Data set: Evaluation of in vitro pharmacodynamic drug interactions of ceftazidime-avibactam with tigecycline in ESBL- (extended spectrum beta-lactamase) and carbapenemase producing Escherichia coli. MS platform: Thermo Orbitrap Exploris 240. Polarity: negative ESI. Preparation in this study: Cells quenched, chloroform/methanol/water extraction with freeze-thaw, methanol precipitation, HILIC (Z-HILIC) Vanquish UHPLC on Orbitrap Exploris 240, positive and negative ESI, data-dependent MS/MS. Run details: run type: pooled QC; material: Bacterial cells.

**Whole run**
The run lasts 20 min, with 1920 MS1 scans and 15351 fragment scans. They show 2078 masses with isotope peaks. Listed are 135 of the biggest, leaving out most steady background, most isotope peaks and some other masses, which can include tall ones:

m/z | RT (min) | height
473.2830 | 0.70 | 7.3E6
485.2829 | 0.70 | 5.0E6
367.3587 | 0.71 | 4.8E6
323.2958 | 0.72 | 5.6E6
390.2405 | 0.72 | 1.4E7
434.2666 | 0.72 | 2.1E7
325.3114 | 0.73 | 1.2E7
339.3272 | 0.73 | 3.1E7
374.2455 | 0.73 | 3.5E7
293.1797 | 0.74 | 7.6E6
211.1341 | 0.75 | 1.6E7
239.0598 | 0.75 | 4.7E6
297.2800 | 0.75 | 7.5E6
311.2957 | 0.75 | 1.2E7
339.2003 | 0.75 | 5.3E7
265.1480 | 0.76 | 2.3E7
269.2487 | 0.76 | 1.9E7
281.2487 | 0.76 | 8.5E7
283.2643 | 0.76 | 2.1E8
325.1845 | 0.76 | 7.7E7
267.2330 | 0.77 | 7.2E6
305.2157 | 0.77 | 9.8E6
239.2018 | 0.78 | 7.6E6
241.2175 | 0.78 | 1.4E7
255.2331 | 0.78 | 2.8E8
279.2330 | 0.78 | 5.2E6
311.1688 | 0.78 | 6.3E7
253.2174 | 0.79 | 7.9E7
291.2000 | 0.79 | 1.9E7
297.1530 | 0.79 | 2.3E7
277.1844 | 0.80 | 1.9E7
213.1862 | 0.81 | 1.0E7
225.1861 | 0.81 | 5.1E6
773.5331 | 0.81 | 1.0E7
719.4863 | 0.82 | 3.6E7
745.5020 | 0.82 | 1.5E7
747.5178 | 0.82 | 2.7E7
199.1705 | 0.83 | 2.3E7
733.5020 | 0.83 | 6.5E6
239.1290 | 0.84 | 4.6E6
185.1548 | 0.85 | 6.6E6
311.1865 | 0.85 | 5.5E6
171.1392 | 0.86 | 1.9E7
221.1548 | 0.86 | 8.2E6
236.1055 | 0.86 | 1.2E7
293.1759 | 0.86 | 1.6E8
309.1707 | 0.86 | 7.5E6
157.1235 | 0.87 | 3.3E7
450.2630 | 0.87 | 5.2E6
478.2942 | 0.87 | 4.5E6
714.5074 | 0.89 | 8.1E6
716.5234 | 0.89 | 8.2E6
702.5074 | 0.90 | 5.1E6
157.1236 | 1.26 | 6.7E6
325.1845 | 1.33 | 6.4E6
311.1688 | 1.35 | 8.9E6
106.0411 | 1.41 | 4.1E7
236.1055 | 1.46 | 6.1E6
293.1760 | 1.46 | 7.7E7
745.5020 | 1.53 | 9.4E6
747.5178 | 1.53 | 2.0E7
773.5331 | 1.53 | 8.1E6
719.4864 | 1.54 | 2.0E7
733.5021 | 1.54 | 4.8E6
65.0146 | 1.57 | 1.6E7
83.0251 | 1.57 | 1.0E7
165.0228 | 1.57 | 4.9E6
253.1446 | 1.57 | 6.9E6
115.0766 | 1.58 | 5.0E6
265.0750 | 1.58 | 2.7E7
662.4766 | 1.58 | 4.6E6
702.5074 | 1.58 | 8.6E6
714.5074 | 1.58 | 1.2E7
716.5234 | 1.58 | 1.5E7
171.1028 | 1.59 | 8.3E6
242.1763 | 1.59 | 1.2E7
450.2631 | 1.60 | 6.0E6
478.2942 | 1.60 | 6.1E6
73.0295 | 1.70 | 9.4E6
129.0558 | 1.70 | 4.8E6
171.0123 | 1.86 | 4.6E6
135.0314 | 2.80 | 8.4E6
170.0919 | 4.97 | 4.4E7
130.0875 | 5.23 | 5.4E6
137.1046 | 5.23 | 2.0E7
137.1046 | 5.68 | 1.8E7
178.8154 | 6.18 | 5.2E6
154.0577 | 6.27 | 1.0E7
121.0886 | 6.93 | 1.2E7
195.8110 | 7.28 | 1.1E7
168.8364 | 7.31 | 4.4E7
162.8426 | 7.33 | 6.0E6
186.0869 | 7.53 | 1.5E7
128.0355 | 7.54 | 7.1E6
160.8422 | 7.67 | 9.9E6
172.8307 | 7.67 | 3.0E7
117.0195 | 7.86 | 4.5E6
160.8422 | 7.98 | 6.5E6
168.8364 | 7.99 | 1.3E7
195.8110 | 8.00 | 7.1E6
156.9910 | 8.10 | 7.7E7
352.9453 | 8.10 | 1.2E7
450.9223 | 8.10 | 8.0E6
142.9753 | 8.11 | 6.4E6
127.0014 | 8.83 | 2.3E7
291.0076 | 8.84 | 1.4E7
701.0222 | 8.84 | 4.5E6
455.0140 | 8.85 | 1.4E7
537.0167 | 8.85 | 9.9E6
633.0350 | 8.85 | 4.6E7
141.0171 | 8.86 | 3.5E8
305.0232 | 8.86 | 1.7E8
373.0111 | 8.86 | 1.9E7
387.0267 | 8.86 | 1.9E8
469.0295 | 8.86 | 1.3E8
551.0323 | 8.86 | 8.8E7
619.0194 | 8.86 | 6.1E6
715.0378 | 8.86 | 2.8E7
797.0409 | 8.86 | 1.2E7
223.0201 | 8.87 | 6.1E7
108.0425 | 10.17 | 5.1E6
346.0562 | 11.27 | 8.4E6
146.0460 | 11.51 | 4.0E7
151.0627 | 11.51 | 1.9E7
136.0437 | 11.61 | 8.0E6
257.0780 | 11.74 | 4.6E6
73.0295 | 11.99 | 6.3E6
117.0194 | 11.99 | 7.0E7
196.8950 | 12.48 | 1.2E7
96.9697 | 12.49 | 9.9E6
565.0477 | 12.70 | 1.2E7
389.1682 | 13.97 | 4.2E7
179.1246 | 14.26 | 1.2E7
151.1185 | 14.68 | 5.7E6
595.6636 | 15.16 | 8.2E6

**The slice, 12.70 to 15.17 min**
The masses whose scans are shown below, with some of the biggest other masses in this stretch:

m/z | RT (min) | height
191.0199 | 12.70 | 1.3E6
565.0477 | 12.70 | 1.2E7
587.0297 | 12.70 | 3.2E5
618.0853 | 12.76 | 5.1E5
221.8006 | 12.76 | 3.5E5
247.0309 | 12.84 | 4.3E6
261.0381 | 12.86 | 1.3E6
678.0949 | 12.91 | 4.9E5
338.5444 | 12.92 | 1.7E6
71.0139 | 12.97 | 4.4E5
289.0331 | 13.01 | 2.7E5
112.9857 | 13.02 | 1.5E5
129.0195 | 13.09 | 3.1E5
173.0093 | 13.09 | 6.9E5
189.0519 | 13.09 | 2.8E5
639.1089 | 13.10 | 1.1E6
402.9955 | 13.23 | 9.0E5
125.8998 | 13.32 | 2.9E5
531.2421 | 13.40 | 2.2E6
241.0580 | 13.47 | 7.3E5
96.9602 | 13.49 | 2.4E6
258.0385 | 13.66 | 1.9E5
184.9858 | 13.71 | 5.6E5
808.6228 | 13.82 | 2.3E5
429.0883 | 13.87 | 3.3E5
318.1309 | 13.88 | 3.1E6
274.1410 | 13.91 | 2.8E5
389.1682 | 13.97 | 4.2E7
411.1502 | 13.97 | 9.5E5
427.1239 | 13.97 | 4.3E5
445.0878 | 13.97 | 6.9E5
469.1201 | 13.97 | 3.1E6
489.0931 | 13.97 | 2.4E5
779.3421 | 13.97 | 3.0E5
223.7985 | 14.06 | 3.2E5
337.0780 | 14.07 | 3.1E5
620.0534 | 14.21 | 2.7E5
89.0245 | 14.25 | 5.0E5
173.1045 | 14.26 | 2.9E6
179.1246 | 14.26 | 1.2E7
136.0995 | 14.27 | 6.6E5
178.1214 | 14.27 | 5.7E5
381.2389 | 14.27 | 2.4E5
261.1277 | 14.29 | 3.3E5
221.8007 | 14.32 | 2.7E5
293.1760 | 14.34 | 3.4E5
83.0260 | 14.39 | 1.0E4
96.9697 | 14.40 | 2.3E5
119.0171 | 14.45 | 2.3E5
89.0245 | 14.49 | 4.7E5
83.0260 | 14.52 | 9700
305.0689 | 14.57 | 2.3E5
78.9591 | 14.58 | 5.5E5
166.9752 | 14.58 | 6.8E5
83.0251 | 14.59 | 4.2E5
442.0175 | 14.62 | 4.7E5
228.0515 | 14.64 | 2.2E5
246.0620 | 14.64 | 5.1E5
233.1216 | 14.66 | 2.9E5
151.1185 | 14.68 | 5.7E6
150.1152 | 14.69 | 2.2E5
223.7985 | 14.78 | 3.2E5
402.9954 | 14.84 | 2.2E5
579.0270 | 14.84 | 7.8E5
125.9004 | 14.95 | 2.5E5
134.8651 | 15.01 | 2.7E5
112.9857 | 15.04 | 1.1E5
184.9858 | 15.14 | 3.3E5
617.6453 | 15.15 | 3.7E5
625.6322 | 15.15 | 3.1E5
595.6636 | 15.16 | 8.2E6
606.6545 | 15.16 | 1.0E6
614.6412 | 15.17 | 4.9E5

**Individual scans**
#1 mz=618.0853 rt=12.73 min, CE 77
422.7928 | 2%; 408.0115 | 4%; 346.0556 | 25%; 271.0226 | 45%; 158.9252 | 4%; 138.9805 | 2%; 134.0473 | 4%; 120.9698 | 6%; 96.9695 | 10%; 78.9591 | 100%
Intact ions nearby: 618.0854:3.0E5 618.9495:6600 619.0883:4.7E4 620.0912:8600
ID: Composition C17H26N5O16P2-; not identified further. (p = 1.00).
Annotated peaks:
  m/z 271.0226 C7H12O9P-
  m/z 134.0473 C5H4N5-
  m/z 120.9698 C2H2O4P-
  m/z 96.9695 H2O4P-
  m/z 78.9591 O3P-

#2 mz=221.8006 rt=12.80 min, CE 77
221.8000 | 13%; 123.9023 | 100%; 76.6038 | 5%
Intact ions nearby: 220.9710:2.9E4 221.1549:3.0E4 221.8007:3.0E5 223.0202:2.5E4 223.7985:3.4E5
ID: Reads as inorganic or metal-containing ion. A better scan would help confirm this. (p = 0.78)

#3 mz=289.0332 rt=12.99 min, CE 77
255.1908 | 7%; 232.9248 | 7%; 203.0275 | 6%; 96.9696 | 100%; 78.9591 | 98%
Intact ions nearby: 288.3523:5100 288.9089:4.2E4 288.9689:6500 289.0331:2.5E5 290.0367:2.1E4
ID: Ion C7H14O10P-, likely [M-H]- of C7H15O10P; structure open. (p = 0.96). Class: Organooxygen compounds.
Annotated peaks:
  m/z 96.9696 H2O4P-
  m/z 78.9591 O3P-
Possible structures for C7H15O10P [M-H]- (probability):
  O=C(C(O)C(O)CO)C(O)C(O)COP(=O)(O)O: 0.29
  O=P(O)(O)OCC1(O)OC(CO)C(O)C(O)C1O: 0.09
  glycero-manno-heptose 7-phosphate, O=P(O)(O)OCC(O)C1OC(O)C(O)C(O)C1O: 0.06
  glycero-manno-heptose 1-phosphate, O=P(O)(O)OC1OC(C(O)CO)C(O)C(O)C1O: 0.04
  other: 0.52

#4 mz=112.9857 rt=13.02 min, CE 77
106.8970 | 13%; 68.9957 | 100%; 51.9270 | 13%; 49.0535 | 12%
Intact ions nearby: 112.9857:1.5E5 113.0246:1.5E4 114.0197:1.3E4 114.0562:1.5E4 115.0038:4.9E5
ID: [M-H]- of C2HF3O2; best candidate, uncertain: Trifluoroacetic acid, O=C(O)C(F)(F)F. (p = 0.56). Class: Carboxylic acids and derivatives.
Annotated peaks:
  m/z 68.9957 CF3- loss of CO2
Possible structures for C2HF3O2 [M-H]- (probability):
  Trifluoroacetic acid, O=C(O)C(F)(F)F: 0.56
  2,2-difluoro-2-hydroxyacetyl fluoride, O=C(F)C(O)(F)F: 0.12
  3,3,4-trifluorodioxetane, FC1OOC1(F)F: 0.05
  other: 0.27

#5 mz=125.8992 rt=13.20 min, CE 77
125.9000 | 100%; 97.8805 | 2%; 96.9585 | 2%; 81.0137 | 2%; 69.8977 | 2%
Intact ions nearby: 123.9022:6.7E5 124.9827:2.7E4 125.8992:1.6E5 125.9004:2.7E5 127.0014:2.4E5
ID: Reads as inorganic or metal-containing ion. (p = 0.65)

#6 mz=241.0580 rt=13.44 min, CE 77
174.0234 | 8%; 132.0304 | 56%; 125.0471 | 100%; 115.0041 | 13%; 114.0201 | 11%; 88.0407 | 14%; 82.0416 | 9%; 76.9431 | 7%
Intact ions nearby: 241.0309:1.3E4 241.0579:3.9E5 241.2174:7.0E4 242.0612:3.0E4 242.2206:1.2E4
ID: Ion C8H9N4O5-, likely [M-H]- of C8H10N4O5; structure open. (p = 0.99). Class: Carboxylic acids and derivatives.
Annotated peaks:
  m/z 132.0304 C4H6NO4-
  m/z 125.0471 C4H5N4O-
  m/z 115.0041 C4H3O4-
  m/z 114.0201 C4H4NO3-
  m/z 88.0407 C3H6NO2-
  m/z 82.0416 C3H4N3-
Possible structures for C8H10N4O5 [M-H]- (probability):
  2-[[2-(1,2,4-triazol-1-yl)acetyl]amino]butanedioic acid, O=C(O)CC(NC(=O)Cn1cncn1)C(=O)O: 0.38
  2-[[2-(triazol-1-yl)acetyl]amino]butanedioic acid, O=C(O)CC(NC(=O)Cn1ccnn1)C(=O)O: 0.04
  other: 0.58

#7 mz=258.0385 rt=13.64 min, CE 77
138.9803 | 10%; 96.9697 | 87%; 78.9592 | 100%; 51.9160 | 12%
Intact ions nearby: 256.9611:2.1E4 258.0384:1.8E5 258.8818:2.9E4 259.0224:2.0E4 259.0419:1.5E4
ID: Ion C6H13NO8P-, likely [M-H]- of C6H14NO8P; structure open. (p = 0.99).
Annotated peaks:
  m/z 138.9803 C2H4O5P-
  m/z 96.9697 H2O4P-
  m/z 78.9592 O3P-
Possible structures for C6H14NO8P [M-H]- (probability):
  Glucosamine 6-phosphate, NC1C(O)OC(COP(=O)(O)O)C(O)C1O: 0.28
  NC(C=O)C(O)C(O)C(O)COP(=O)(O)O: 0.10
  NC1OC(COP(=O)(O)O)C(O)C(O)C1O: 0.05
  other: 0.57

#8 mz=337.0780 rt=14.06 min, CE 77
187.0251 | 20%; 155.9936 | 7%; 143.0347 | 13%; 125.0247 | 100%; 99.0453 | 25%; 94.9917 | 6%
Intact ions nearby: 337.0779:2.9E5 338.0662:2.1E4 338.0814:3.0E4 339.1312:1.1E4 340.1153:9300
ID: Ion C12H17O11-, likely [M-H]- of C12H18O11; structure open. (p = 1.00).
Annotated peaks:
  m/z 187.0251 C7H7O6-
  m/z 143.0347 C6H7O4-
  m/z 125.0247 C6H5O3-
  m/z 99.0453 C5H7O2-
Possible structures for C12H18O11 [M-H]- (probability):
  O=C(O)CC(CC(=O)O)(CC(=O)O)OC1OCC(O)C(O)C1O (in silico): 0.15
  other: 0.85

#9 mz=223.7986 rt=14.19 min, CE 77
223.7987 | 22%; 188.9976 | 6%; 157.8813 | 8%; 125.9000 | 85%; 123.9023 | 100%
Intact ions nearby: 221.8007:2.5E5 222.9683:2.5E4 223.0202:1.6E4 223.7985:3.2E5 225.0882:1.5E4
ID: Reads as inorganic or metal-containing ion. (p = 0.65)

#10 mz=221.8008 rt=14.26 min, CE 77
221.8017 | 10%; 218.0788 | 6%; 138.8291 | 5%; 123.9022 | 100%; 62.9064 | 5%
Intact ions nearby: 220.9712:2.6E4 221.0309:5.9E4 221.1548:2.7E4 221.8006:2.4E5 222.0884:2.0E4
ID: Reads as inorganic or metal-containing ion. (p = 0.65)

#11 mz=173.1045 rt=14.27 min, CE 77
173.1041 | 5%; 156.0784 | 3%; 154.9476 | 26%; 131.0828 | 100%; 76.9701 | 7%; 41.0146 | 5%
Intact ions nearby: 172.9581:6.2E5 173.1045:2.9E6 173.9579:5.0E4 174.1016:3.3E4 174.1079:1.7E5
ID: Composition C6H13N4O2-; not identified further. (p = 1.00).
Annotated peaks:
  m/z 173.1041 C6H13N4O2- precursor
  m/z 131.0828 C5H11N2O2- loss of CH2N2

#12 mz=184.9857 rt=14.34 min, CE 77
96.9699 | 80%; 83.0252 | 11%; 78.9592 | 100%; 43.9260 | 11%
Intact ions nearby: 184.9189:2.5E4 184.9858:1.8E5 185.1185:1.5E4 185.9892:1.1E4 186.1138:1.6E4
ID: Ion C3H6O7P-, likely [M-H]- of C3H7O7P; structure open. (p = 0.99).
Annotated peaks:
  m/z 96.9699 H2O4P- loss of C3H4O3
  m/z 78.9592 O3P-

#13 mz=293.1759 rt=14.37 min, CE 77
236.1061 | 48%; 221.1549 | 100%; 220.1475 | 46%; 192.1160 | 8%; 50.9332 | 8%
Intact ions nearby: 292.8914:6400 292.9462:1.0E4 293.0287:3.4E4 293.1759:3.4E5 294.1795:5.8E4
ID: Formula only (level 4): ion C17H25O4-; adduct uncertain.
Annotated peaks:
  m/z 236.1061 C13H16O4-•
  m/z 221.1549 C14H21O2- loss of C3H4O2
  m/z 220.1475 C14H20O2-•

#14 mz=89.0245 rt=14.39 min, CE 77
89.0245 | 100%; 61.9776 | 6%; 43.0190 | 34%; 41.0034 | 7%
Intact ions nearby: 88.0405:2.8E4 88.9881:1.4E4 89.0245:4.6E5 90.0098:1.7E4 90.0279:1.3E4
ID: Composition C3H5O3-; not identified further. (p = 1.00).
Annotated peaks:
  m/z 89.0245 C3H5O3- precursor
  m/z 43.0190 C2H3O- loss of CH2O2
  m/z 41.0034 C2HO- loss of CH4O2

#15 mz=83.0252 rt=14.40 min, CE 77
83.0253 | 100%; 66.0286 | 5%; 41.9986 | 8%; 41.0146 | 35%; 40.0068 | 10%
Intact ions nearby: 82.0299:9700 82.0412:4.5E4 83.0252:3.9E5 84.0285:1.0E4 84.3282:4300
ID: Ion C3H3N2O-, likely [M-H]- of C3H4N2O; structure open. (p = 0.98).
Annotated peaks:
  m/z 83.0253 C3H3N2O- precursor
  m/z 41.9986 CNO- loss of C2H3N
Possible structures for C3H4N2O [M-H]- (probability):
  N-cyanoacetamide, CC(=O)NC#N: 0.32
  other: 0.68

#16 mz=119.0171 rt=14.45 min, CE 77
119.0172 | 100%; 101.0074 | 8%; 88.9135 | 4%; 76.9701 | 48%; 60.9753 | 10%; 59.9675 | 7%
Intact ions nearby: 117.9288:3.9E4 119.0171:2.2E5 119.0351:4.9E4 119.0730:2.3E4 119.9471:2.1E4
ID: Tentative composition C4H7O2S-. (p = 0.51). Class: Sulfonyls.
Annotated peaks:
  m/z 119.0172 C4H7O2S- precursor
  m/z 101.0074 C4H5OS- loss of H2O
  m/z 76.9701 CHO2S- loss of C3H6
  m/z 60.9753 CHOS- loss of C3H6O

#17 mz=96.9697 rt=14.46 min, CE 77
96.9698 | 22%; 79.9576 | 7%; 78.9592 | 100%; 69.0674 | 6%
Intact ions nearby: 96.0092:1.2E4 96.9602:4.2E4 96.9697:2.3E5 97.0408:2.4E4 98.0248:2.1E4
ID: Composition H2O4P-; not identified further. Possibly formed in the source. (p = 0.96).
Annotated peaks:
  m/z 96.9698 H2O4P- precursor
  m/z 78.9592 O3P- loss of H2O

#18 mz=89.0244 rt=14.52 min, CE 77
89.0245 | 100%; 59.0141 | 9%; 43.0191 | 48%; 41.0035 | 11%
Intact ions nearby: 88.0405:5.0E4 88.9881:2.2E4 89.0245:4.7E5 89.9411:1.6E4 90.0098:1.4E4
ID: Composition C3H5O3-; not identified further. (p = 1.00).
Annotated peaks:
  m/z 89.0245 C3H5O3- precursor
  m/z 59.0141 C2H3O2- loss of CH2O
  m/z 43.0191 C2H3O- loss of CH2O2
  m/z 41.0035 C2HO- loss of CH4O2

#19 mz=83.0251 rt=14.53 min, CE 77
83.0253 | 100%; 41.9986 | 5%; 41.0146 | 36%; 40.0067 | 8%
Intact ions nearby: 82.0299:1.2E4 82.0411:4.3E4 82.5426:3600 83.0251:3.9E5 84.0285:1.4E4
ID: Ion C3H3N2O-, likely [M-H]- of C3H4N2O; structure open. (p = 0.98).
Annotated peaks:
  m/z 83.0253 C3H3N2O- precursor
  m/z 41.9986 CNO- loss of C2H3N
Possible structures for C3H4N2O [M-H]- (probability):
  N-cyanoacetamide, CC(=O)NC#N: 0.32
  other: 0.68

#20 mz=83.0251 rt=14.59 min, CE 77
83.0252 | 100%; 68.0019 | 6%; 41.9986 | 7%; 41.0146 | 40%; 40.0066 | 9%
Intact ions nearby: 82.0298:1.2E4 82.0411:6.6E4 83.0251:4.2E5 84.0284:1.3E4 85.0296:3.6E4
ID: Ion C3H3N2O-, likely [M-H]- of C3H4N2O; structure open. (p = 0.98).
Annotated peaks:
  m/z 83.0252 C3H3N2O- precursor
  m/z 68.0019 C2N2O-•
  m/z 41.9986 CNO- loss of C2H3N
Possible structures for C3H4N2O [M-H]- (probability):
  N-cyanoacetamide, CC(=O)NC#N: 0.43
  other: 0.57

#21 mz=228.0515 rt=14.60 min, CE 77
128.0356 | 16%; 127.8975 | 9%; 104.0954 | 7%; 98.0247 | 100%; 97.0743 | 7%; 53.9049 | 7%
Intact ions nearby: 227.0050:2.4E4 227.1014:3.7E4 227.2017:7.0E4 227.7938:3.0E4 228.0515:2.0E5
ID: Ion C9H10NO6-, likely [M-H]- of C9H11NO6; structure open. (p = 0.98).
Annotated peaks:
  m/z 128.0356 C5H6NO3-
  m/z 98.0247 C4H4NO2-
Possible structures for C9H11NO6 [M-H]- (probability):
  2-(2,5-dioxopyrrolidin-1-yl)pentanedioic acid, O=C(O)CCC(C(=O)O)N1C(=O)CCC1=O: 0.48
  other: 0.52

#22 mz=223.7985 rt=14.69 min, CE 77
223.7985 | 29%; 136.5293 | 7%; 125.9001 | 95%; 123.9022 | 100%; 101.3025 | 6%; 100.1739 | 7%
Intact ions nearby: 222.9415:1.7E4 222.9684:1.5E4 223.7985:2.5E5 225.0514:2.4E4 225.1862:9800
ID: Reads as inorganic or metal-containing ion. A better scan would help confirm this. (p = 0.78)

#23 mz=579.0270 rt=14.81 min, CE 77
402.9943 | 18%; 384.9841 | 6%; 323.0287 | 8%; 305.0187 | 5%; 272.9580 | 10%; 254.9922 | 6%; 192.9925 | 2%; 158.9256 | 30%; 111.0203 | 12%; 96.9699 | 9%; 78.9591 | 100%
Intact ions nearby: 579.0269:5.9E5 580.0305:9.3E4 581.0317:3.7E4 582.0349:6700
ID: [M-H]- of Uridine 5'-diphosphoglucuronic acid (C15H22N2O18P2); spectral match. O=C(O)C1OC(OP(=O)(O)OP(=O)(O)OCC2OC(n3ccc(O)nc3=O)C(O)C2O)C(O)C(O)C1O Isomers are not excluded.
Annotated peaks:
  m/z 402.9943 C9H13N2O12P2-
  m/z 384.9841 C9H11N2O11P2-
  m/z 323.0287 C9H12N2O9P-
  m/z 305.0187 C9H10N2O8P-
  m/z 254.9922 C6H8O9P-
  m/z 111.0203 C4H3N2O2-
  m/z 96.9699 H2O4P-
  m/z 78.9591 O3P-

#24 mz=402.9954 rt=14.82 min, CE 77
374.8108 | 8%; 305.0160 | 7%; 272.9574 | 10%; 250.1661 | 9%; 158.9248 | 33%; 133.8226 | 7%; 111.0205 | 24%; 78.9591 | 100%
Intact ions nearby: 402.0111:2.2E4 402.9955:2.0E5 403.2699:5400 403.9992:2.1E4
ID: Elutes with scan 23, whose fragments include this mass, so it may be a piece formed before the scan. From this scan alone: C9H14N2O12P2, seen as [M-H]-. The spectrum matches Uridine 5'-diphosphate, O=c1ccn(C2OC(COP(=O)(O)OP(=O)(O)O)C(O)C2O)c(=O)[nH]1 (MSI level 2).
Annotated peaks:
  m/z 272.9574 C5H7O9P2-
  m/z 111.0205 C4H3N2O2- (*n1ccc(=O)[nH]c1=O)
  m/z 78.9591 O3P- metaphosphate

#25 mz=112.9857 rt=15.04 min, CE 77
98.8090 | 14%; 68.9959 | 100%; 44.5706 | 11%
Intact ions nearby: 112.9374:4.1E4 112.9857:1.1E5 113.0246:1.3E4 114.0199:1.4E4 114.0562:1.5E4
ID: Likely Trifluoroacetic acid, O=C(O)C(F)(F)F (C2HF3O2, [M-H]-). (p = 0.77). Class: Carboxylic acids and derivatives. A better scan would help confirm this.
Annotated peaks:
  m/z 68.9959 CF3- loss of CO2
Possible structures for C2HF3O2 [M-H]- (probability):
  Trifluoroacetic acid, O=C(O)C(F)(F)F: 0.77
  other: 0.23

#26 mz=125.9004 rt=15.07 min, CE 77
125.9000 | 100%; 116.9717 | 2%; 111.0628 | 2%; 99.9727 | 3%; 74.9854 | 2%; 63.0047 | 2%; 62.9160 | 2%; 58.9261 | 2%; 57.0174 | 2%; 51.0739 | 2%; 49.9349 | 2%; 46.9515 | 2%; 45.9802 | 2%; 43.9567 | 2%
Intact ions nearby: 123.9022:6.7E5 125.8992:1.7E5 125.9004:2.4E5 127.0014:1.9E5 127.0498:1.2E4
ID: Reads as inorganic or metal-containing ion. (p = 0.65)

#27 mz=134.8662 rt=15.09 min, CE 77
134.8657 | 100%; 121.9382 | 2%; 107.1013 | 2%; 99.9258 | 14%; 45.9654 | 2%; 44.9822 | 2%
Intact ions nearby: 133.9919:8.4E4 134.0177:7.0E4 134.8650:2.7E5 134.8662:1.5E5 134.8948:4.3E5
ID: Reads as inorganic or metal-containing ion. (p = 0.65) The spectrum may be mixed.

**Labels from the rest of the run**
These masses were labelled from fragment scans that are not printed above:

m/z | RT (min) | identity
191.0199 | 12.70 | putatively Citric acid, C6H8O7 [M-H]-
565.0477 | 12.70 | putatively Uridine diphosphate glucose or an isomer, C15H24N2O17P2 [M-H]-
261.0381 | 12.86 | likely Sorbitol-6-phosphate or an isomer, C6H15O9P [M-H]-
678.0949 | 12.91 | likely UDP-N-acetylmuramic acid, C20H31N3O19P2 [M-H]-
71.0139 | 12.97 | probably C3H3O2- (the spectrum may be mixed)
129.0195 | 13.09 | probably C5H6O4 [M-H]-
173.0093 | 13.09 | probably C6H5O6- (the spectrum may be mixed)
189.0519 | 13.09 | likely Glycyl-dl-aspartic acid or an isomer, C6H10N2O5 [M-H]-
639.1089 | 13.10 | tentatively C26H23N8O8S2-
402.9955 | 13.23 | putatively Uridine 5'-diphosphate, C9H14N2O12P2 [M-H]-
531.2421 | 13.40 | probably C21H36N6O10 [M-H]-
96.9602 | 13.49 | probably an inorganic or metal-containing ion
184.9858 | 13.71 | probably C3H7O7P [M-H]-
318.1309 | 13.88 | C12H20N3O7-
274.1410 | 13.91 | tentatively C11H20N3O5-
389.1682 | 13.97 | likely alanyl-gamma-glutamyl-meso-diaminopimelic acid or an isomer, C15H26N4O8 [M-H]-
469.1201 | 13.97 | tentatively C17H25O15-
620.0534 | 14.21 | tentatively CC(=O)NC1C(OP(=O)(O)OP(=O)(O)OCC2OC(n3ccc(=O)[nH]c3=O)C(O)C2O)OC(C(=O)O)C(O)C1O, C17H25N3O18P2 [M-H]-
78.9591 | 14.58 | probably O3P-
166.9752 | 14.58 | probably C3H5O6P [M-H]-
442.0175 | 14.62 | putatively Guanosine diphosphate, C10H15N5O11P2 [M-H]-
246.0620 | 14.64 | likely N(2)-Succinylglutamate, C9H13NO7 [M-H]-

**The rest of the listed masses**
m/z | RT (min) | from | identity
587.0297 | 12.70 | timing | probably [M+Na-2H]- of the molecule that gives 565.0477 (putatively Uridine diphosphate glucose or an isomer)
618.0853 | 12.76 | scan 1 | C17H26N5O16P2-
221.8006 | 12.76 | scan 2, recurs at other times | probably an inorganic or metal-containing ion (perhaps background, or a peak's tail)
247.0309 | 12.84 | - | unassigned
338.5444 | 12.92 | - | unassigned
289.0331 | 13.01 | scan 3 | probably C7H15O10P [M-H]-
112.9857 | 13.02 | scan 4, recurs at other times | tentatively Trifluoroacetic acid, C2HF3O2 [M-H]-, usually a lab contaminant (perhaps background, or a peak's tail)
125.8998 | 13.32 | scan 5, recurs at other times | probably an inorganic or metal-containing ion (perhaps background, or a peak's tail)
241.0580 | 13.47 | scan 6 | probably C8H10N4O5 [M-H]-
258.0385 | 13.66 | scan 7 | probably C6H14NO8P [M-H]-
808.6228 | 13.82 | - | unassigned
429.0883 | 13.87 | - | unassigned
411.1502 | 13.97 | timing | probably [M+Na-2H]- of the molecule that gives 389.1682 (C15H26N4O8)
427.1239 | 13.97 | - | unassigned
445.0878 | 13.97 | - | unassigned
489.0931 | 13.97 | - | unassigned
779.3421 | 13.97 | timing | probably [2M-H]- of the molecule that gives 389.1682 (C15H26N4O8)
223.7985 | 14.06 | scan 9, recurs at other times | probably an inorganic or metal-containing ion (perhaps background, or a peak's tail)
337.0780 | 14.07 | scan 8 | probably C12H18O11 [M-H]-
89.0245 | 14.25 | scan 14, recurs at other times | C3H5O3- (perhaps background, or a peak's tail)
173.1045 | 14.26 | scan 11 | C6H13N4O2-
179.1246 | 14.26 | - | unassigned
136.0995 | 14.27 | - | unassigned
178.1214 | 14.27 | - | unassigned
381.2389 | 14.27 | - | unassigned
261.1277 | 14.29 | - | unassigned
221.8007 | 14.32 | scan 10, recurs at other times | probably an inorganic or metal-containing ion (perhaps background, or a peak's tail)
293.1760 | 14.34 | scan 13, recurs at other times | C17H25O4- (perhaps background, or a peak's tail)
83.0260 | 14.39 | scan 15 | probably C3H4N2O [M-H]-
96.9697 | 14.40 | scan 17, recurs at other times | probably H2O4P- (perhaps background, or a peak's tail)
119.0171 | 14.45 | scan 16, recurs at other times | tentatively C4H7O2S- (perhaps background, or a peak's tail)
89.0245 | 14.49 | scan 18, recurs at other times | C3H5O3- (perhaps background, or a peak's tail)
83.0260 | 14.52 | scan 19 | probably C3H4N2O [M-H]-
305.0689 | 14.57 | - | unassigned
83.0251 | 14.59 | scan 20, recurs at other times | probably C3H4N2O [M-H]- (perhaps background, or a peak's tail)
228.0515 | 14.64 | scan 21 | probably C9H11NO6 [M-H]-
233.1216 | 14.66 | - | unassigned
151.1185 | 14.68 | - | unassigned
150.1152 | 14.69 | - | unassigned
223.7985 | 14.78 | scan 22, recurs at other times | probably an inorganic or metal-containing ion (perhaps background, or a peak's tail)
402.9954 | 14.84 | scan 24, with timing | putatively Uridine 5'-diphosphate, C9H14N2O12P2 [M-H]-, though it may just be an in-source fragment of the molecule that gives 579.0270 (putatively Uridine 5'-diphosphoglucuronic acid or an isomer)
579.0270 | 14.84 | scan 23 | putatively Uridine 5'-diphosphoglucuronic acid or an isomer, C15H22N2O18P2 [M-H]-
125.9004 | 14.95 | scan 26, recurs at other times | probably an inorganic or metal-containing ion (perhaps background, or a peak's tail)
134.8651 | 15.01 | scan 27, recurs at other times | probably an inorganic or metal-containing ion (perhaps background, or a peak's tail)
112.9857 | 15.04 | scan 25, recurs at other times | likely Trifluoroacetic acid, C2HF3O2 [M-H]-, usually a lab contaminant (perhaps background, or a peak's tail)
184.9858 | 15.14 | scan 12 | probably C3H7O7P [M-H]-
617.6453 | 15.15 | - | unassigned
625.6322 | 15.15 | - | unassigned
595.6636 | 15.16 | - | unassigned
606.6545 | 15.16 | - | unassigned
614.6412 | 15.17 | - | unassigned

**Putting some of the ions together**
- At 12.70 min, 2 masses probably come from one molecule, putatively Uridine diphosphate glucose or an isomer (C15H24N2O17P2): 565.0477 [M-H]- and 587.0297 [M+Na-2H]-.
- At 13.97 min, 3 masses probably come from one molecule, likely alanyl-gamma-glutamyl-meso-diaminopimelic acid or an isomer (C15H26N4O8): 389.1682 [M-H]-, 411.1502 [M+Na-2H]- and 779.3421 [2M-H]-.